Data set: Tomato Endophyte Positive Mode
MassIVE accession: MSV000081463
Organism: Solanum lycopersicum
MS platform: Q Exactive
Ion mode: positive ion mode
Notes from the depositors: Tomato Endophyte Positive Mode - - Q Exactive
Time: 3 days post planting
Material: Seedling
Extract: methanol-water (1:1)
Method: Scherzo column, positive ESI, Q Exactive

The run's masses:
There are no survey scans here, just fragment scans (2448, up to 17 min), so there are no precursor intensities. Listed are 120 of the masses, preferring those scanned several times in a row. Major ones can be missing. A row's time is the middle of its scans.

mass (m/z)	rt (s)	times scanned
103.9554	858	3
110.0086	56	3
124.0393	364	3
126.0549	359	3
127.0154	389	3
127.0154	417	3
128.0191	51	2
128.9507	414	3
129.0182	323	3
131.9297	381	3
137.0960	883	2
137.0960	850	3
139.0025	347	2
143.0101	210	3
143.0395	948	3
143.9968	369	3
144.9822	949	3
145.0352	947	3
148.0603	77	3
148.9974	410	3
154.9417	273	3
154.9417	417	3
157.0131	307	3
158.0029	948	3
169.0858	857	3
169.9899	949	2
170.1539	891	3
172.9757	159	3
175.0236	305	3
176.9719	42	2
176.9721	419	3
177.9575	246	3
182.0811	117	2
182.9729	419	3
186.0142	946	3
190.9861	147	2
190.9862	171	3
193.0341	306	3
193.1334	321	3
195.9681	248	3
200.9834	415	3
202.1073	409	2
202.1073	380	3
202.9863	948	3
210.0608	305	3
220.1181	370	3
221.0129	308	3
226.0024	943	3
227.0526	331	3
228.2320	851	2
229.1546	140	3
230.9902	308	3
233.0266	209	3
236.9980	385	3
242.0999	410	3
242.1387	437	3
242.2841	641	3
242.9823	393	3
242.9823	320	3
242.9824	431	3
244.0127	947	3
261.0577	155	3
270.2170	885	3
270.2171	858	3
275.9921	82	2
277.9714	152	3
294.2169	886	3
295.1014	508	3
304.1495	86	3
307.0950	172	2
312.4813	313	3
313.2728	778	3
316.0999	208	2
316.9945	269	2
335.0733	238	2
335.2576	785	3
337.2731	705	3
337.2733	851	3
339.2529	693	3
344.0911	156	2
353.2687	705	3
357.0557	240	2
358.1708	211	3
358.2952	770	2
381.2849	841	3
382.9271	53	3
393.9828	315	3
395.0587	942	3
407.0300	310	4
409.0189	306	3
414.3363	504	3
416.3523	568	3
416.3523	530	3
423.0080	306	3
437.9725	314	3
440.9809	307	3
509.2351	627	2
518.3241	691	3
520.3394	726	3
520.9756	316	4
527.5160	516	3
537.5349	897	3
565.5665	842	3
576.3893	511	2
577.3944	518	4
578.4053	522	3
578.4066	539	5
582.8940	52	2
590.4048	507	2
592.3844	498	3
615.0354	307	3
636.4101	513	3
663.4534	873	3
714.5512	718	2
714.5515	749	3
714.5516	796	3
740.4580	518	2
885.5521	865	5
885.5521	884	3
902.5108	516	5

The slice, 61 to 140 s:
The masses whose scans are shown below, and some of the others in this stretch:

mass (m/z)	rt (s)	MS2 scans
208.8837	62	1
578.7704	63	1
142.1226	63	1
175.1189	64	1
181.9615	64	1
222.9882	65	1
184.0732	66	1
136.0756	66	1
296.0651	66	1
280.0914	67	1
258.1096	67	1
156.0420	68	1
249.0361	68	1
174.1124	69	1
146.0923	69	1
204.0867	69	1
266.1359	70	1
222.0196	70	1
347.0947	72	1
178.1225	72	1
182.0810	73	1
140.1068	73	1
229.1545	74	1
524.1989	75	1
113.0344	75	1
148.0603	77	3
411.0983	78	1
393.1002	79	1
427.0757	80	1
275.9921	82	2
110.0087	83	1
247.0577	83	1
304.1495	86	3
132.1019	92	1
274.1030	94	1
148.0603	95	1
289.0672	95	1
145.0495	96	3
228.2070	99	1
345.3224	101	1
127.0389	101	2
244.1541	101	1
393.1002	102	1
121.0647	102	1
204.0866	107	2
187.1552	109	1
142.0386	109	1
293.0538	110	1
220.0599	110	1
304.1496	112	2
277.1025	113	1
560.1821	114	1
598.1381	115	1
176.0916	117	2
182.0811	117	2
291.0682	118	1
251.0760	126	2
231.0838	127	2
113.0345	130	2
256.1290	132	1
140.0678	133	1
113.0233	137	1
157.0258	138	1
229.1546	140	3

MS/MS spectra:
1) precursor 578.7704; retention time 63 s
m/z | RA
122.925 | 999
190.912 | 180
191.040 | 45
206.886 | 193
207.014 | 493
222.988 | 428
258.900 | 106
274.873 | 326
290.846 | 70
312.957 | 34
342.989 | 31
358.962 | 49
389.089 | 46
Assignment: Reads as inorganic or metal-containing ion. Estimated probability 0.80.

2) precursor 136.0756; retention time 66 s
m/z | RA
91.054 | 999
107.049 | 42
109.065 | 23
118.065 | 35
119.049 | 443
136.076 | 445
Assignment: Composition C8H10NO+; not identified further. Estimated probability 1.00.
Annotated peaks: m/z 91.054 C7H7+; m/z 107.049 C7H7O+; m/z 119.049 C8H7O+; m/z 136.076 precursor

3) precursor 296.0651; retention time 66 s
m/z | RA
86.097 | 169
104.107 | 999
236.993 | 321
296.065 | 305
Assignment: Glycero-3-phosphocholine, C[N+](C)(C)CCOP(=O)([O-])OCC(O)CO; C8H20NO6P, [M+K]+. No standard was run. Estimated probability 0.95. Likely class: Glycerophospholipids.
Annotated peaks: m/z 86.097 C5H12N+; m/z 104.107 C5H14NO+ choline; m/z 236.993 C5H11KO6P+ (piece *CCOP(=O)([O-])OCC(O)CO); m/z 296.065 precursor
Chance of each structure for C8H20NO6P [M+K]+: 95% Glycero-3-phosphocholine, C[N+](C)(C)CCOP(=O)([O-])OCC(O)CO; 5% other

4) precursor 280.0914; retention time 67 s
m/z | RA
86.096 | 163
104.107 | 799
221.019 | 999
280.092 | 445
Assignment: Appears at about the same time as scan 3, and the two masses fit one molecule, C8H20NO6P, as [M+K]+ there and [M+Na]+ here. Glycero-3-phosphocholine, C[N+](C)(C)CCOP(=O)([O-])OCC(O)CO; C8H20NO6P, [M+Na]+. No standard was run. Estimated probability 0.98.
Annotated peaks: m/z 86.096 C5H12N+; m/z 104.107 C5H14NO+ choline; m/z 221.019 C5H11NaO6P+ (piece *CCOP(=O)([O-])OCC(O)CO); m/z 280.092 precursor
Chance of each structure for C8H20NO6P [M+Na]+: 98% Glycero-3-phosphocholine, C[N+](C)(C)CCOP(=O)([O-])OCC(O)CO; 2% other

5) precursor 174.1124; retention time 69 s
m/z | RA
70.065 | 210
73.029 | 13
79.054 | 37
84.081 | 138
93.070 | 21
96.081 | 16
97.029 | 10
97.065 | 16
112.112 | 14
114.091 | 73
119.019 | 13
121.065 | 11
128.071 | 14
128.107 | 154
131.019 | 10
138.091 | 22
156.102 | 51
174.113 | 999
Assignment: C8H16NO3+; most likely C8H15NO3 as [M+H]+. No structure assigned. Estimated probability 0.78.
Annotated peaks: m/z 70.065 C4H8N+; m/z 73.029 C3H5O2+; m/z 79.054 C6H7+; m/z 84.081 C5H10N+; m/z 93.070 C7H9+; m/z 96.081 C6H10N+; m/z 97.029 C5H5O2+; m/z 97.065 C6H9O+; m/z 112.112 C7H14N+; m/z 114.091 C6H12NO+; m/z 121.065 C8H9O+; m/z 128.071 C6H10NO2+; m/z 128.107 C7H14NO+; m/z 138.091 C8H12NO+; m/z 156.102 C8H14NO2+; m/z 174.113 precursor

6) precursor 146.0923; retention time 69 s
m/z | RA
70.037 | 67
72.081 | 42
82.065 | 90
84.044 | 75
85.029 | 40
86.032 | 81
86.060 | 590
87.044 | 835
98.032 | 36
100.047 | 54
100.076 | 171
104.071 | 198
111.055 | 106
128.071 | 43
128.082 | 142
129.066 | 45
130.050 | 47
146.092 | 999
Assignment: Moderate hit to 4-guanidinobutanoic acid, N=C(N)NCCCC(=O)O; C5H11N3O2 as [M+H]+. The formula is firmer than the structure. Compound class: Carboxylic acids and derivatives.
Annotated peaks: m/z 86.060 C4H8NO+; m/z 87.044 C4H7O2+; m/z 104.071 C4H10NO2+; m/z 111.055 C5H7N2O+; m/z 128.082 C5H10N3O+; m/z 129.066 C5H9N2O2+; m/z 146.092 precursor

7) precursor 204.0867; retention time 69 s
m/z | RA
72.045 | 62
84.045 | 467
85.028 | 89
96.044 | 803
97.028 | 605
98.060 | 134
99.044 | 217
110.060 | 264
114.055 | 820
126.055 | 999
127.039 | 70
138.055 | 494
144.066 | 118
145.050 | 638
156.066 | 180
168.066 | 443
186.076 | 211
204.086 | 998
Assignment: Composition C8H14NO5+; not identified further. Estimated probability 1.00. Likely class: Organooxygen compounds.
Annotated peaks: m/z 72.045 C3H6NO+; m/z 84.045 C4H6NO+; m/z 85.028 C4H5O2+; m/z 96.044 C5H6NO+; m/z 97.028 C5H5O2+; m/z 98.060 C5H8NO+; m/z 99.044 C5H7O2+; m/z 110.060 C6H8NO+; m/z 114.055 C5H8NO2+; m/z 126.055 C6H8NO2+; m/z 127.039 C6H7O3+; m/z 138.055 C7H8NO2+; m/z 144.066 C6H10NO3+; m/z 145.050 C6H9O4+; m/z 156.066 C7H10NO3+; m/z 168.066 C8H10NO3+; m/z 186.076 C8H12NO4+; m/z 204.086 precursor

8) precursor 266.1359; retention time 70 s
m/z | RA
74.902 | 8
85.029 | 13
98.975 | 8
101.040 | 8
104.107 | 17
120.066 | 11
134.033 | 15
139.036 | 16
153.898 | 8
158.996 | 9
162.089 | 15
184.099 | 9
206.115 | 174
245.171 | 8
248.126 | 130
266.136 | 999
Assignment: Composition C12H21NNaO4+; not identified further. Estimated probability 0.94.
Annotated peaks: m/z 85.029 C4H5O2+; m/z 104.107 C5H14NO+; m/z 120.066 C4H10NO3+; m/z 139.036 C5H8NaO3+; m/z 162.089 C8H13NNaO+; m/z 206.115 C10H17NNaO2+; m/z 248.126 C12H19NNaO3+; m/z 266.136 precursor

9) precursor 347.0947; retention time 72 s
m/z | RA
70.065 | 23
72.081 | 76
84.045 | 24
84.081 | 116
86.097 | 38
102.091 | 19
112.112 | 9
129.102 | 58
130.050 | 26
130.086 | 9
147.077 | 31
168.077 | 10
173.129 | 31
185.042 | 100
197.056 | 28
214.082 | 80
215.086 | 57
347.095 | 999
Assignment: Tentative formulas, best first: C10H15N6O8+ 0.16. Mass differences fit C6H10O5 to 185.042. Small ions: 168.077 C7H10N3O2+, 147.077 C5H11N2O3+, 130.086 C6H12NO2+, 130.050 C5H8NO3+, 129.102 C6H13N2O+, 112.112 C7H14N+, 102.091 C5H12NO+, 86.097 C5H12N+, 84.081 C5H10N+, 84.045 C4H6NO+, 72.081 C4H10N+, 70.065 C4H8N+. Often a marker: 86.097 (leucine or isoleucine immonium), 84.081 (lysine or pipecolate immonium), 84.045 (glutamate or glutamine fragment); isomers are possible.

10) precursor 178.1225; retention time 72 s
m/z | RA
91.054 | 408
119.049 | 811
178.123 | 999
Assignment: Composition C11H16NO+; not identified further. Estimated probability 1.00.
Annotated peaks: m/z 91.054 C7H7+; m/z 119.049 C8H7O+; m/z 178.123 precursor
Chance of each structure for C11H16NO [M]+: 12% [(E)-2-(4-hydroxyphenyl)ethenyl]-trimethylazanium, C[N+](C)(C)C=Cc1ccc(O)cc1; 10% trimethyl(phenacyl)azanium, C[N+](C)(C)CC(=O)c1ccccc1; 6% trimethyl-(4-methylbenzoyl)azanium, Cc1ccc(C(=O)[N+](C)(C)C)cc1; 5% (2-formylphenyl)methyl-trimethylazanium, C[N+](C)(C)Cc1ccccc1C=O; 67% other

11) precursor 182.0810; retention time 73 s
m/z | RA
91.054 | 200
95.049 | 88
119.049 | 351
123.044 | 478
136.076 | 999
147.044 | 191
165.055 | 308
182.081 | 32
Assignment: [M+H]+, C9H11NO3, NC(Cc1ccc(O)cc1)C(=O)O, Tyrosine [level 2].
Annotated peaks: m/z 91.054 C7H7+; m/z 95.049 C6H7O+; m/z 119.049 C8H7O+; m/z 123.044 C7H7O2+; m/z 136.076 C8H10NO+; m/z 147.044 C9H7O2+; m/z 165.055 C9H9O3+; m/z 182.081 precursor

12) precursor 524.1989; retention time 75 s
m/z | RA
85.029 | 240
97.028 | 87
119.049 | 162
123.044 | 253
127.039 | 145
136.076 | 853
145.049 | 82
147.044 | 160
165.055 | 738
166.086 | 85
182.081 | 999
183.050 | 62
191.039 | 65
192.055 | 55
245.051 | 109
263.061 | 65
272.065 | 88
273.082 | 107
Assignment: Small ions: 136.076 C8H10NO+, 127.039 C6H7O3+, 123.044 C7H7O2+, 97.028 C5H5O2+, 85.029 C4H5O2+. Often a marker: 136.076 (tyrosine immonium); isomers are possible.

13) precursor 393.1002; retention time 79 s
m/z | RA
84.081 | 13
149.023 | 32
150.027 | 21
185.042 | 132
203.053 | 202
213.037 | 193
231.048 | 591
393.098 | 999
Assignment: C13H22NaO12+; most likely C13H22O12 as [M+Na]+. No structure assigned. Estimated probability 0.97.
Annotated peaks: m/z 149.023 C8H5O3+; m/z 185.042 C6H10NaO5+; m/z 203.053 C6H12NaO6+; m/z 213.037 C7H10NaO6+; m/z 231.048 C7H12NaO7+; m/z 393.098 precursor

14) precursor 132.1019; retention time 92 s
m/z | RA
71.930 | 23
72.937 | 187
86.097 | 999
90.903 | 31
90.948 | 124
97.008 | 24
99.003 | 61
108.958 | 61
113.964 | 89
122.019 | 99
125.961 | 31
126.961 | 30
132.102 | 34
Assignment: C6H14NO2+; most likely C6H13NO2 as [M+H]+. No structure assigned. Estimated probability 0.96. Likely class: Carboxylic acids and derivatives.
Annotated peaks: m/z 86.097 C5H12N+; m/z 132.102 precursor
Chance of each structure for C6H13NO2 [M+H]+: 30% Isoleucine, CCC(C)C(N)C(=O)O; 6% Leucine, CC(C)CC(N)C(=O)O; 64% other

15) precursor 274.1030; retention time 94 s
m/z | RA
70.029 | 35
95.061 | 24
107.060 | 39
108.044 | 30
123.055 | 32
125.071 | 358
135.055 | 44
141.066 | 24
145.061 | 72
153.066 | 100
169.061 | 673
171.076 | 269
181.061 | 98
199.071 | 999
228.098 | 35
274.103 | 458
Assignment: C10H16N3O6+; most likely C10H15N3O6 as [M+H]+. No structure assigned. Estimated probability 0.86. Likely class: Carboxylic acids and derivatives.
Annotated peaks: m/z 125.071 C6H9N2O+; m/z 135.055 C7H7N2O+; m/z 145.061 C5H9N2O3+; m/z 153.066 C7H9N2O2+; m/z 169.061 C7H9N2O3+; m/z 171.076 C7H11N2O3+; m/z 181.061 C8H9N2O3+; m/z 199.071 C8H11N2O4+; m/z 274.103 precursor

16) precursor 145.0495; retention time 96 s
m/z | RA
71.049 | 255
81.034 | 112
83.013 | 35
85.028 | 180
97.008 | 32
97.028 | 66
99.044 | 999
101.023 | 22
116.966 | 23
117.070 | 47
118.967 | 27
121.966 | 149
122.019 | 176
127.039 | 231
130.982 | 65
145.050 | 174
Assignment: Composition C6H9O4+; not identified further. Estimated probability 1.00.
Annotated peaks: m/z 71.049 C4H7O+; m/z 81.034 C5H5O+; m/z 85.028 C4H5O2+; m/z 97.028 C5H5O2+; m/z 99.044 C5H7O2+; m/z 127.039 C6H7O3+; m/z 145.050 precursor

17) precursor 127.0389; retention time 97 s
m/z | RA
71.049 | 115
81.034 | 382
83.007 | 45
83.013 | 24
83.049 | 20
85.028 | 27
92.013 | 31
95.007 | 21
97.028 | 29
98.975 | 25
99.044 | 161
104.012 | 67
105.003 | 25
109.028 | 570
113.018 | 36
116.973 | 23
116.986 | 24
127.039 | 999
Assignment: Composition C6H7O3+; not identified further. Estimated probability 1.00.
Annotated peaks: m/z 71.049 C4H7O+; m/z 81.034 C5H5O+; m/z 83.013 C4H3O2+; m/z 85.028 C4H5O2+; m/z 97.028 C5H5O2+; m/z 99.044 C5H7O2+; m/z 109.028 C6H5O2+; m/z 127.039 precursor

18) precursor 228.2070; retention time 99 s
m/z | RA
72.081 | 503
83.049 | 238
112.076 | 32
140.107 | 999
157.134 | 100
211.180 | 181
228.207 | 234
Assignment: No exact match. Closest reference: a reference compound, CCCC(=O)NCCCCNCCCN ([M+H]+ 216.2070), shifted by +12.0000 (+C). That gives C12H25N3O ([M+H]+). The scaffold is a hypothesis.
Annotated peaks: m/z 72.081 C4H10N+; m/z 83.049 C5H7O+; m/z 112.076 C6H10NO+; m/z 140.107 C8H14NO+; m/z 157.134 C8H17N2O+; m/z 211.180 C12H23N2O+; m/z 228.207 precursor

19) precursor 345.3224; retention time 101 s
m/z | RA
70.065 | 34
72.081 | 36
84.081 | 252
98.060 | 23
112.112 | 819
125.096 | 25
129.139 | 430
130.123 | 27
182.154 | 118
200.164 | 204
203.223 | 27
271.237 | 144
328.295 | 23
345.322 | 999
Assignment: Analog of 3-hydroxydecanoyl spermine (CCCCCCCC(O)CC(=O)NCCCNCCCCNCCCN); mass difference -28.0313, -C2H4. Formula C18H40N4O2, [M+H]+. Suggests C2H4 fewer (chain two carbons shorter). The scaffold is a hypothesis.
Annotated peaks: m/z 72.081 C4H10N+; m/z 84.081 C5H10N+; m/z 98.060 C5H8NO+; m/z 112.112 C7H14N+; m/z 129.139 C7H17N2+; m/z 182.154 C11H20NO+; m/z 200.164 C11H22NO2+; m/z 271.237 C15H31N2O2+; m/z 345.322 precursor

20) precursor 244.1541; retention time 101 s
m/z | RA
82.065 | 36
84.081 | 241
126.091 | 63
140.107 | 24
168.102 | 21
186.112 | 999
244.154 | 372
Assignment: Composition C12H22NO4+; not identified further. Estimated probability 1.00.
Annotated peaks: m/z 84.081 C5H10N+; m/z 126.091 C7H12NO+; m/z 186.112 C9H16NO3+; m/z 244.154 precursor

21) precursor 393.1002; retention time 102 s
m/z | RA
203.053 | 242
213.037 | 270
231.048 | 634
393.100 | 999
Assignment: C13H22NaO12+; most likely C13H22O12 as [M+Na]+. No structure assigned. Estimated probability 0.97.
Annotated peaks: m/z 203.053 C6H12NaO6+; m/z 213.037 C7H10NaO6+; m/z 231.048 C7H12NaO7+; m/z 393.100 precursor

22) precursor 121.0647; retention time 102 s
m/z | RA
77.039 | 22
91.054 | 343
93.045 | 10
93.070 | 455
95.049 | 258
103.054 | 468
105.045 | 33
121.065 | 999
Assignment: Composition C8H9O+; not identified further. Estimated probability 1.00.
Annotated peaks: m/z 77.039 C6H5+; m/z 91.054 C7H7+; m/z 93.070 C7H9+; m/z 95.049 C6H7O+; m/z 103.054 C8H7+; m/z 121.065 precursor

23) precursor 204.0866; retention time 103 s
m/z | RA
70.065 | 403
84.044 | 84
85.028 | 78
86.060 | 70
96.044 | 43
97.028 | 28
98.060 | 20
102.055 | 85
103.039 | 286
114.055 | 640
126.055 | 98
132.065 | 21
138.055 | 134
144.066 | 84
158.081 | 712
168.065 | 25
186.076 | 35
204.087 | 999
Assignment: Composition C8H14NO5+; not identified further. Estimated probability 1.00. Likely class: Carboxylic acids and derivatives.
Annotated peaks: m/z 70.065 C4H8N+; m/z 84.044 C4H6NO+; m/z 85.028 C4H5O2+; m/z 86.060 C4H8NO+; m/z 96.044 C5H6NO+; m/z 102.055 C4H8NO2+; m/z 103.039 C4H7O3+; m/z 114.055 C5H8NO2+; m/z 126.055 C6H8NO2+; m/z 138.055 C7H8NO2+; m/z 144.066 C6H10NO3+; m/z 158.081 C7H12NO3+; m/z 186.076 C8H12NO4+; m/z 204.087 precursor

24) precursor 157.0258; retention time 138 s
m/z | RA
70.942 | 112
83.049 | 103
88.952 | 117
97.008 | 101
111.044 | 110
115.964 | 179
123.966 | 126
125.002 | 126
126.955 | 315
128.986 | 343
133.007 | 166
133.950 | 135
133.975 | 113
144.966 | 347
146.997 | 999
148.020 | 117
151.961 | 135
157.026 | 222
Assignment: No annotation.

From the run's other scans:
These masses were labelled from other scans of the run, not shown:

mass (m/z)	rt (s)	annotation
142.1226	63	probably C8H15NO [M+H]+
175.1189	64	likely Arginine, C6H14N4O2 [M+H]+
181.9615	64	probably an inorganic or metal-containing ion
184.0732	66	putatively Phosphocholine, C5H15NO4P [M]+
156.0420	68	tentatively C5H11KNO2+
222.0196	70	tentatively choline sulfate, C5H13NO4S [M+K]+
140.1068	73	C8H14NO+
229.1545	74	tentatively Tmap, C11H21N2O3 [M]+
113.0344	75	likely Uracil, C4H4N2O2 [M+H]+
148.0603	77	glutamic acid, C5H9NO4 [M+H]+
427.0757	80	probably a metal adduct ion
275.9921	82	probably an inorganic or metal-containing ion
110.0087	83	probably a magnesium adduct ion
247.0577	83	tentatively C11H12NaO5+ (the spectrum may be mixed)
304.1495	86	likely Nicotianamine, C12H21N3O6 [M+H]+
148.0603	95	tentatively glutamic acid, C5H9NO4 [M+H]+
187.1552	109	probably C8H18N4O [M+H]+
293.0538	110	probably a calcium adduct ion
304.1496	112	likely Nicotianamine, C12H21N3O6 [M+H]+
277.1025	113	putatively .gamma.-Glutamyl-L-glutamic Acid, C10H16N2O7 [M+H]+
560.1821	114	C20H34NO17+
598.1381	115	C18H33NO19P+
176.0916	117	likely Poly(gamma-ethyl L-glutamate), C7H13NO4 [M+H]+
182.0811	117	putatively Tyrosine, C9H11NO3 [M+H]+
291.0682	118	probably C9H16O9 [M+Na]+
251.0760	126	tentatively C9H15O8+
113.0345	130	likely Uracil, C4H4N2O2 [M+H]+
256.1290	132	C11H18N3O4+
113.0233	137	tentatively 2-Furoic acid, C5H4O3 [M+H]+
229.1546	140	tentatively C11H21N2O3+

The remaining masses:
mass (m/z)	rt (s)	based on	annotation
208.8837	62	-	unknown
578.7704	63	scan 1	probably an inorganic or metal-containing ion
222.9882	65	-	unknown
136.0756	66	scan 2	C8H10NO+
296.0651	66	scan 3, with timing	probably [M+K]+ of the molecule that gives 280.0914 (Glycero-3-phosphocholine)
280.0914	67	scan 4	Glycero-3-phosphocholine, C8H20NO6P [M+Na]+
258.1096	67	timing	probably [M+H]+ of the molecule that gives 280.0914 (Glycero-3-phosphocholine)
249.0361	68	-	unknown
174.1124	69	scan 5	probably C8H15NO3 [M+H]+
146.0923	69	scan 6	tentatively 4-guanidinobutanoic acid or an isomer, C5H11N3O2 [M+H]+
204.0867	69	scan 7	C8H14NO5+
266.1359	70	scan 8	C12H21NNaO4+
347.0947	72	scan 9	unknown
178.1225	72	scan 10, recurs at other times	C11H16NO+ (perhaps background, or a peak's tail)
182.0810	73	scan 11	putatively Tyrosine, C9H11NO3 [M+H]+
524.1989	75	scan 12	unknown
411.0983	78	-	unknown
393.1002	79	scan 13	probably C13H22O12 [M+Na]+
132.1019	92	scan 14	probably C6H13NO2 [M+H]+
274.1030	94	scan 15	probably C10H15N3O6 [M+H]+
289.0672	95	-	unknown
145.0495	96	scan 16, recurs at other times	C6H9O4+ (perhaps background, or a peak's tail)
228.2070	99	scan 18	probably C12H25N3O [M+H]+
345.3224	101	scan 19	probably C18H40N4O2 [M+H]+
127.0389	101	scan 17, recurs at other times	C6H7O3+ (perhaps background, or a peak's tail)
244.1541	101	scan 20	C12H22NO4+
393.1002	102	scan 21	probably C13H22O12 [M+Na]+
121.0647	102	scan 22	C8H9O+
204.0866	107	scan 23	C8H14NO5+
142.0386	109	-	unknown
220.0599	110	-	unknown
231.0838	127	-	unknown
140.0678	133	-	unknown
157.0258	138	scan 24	unknown

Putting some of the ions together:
- At 67 s, 3 masses probably come from one molecule, Glycero-3-phosphocholine (C8H20NO6P): 280.0914 [M+Na]+, 258.1096 [M+H]+ and 296.0651 [M+K]+.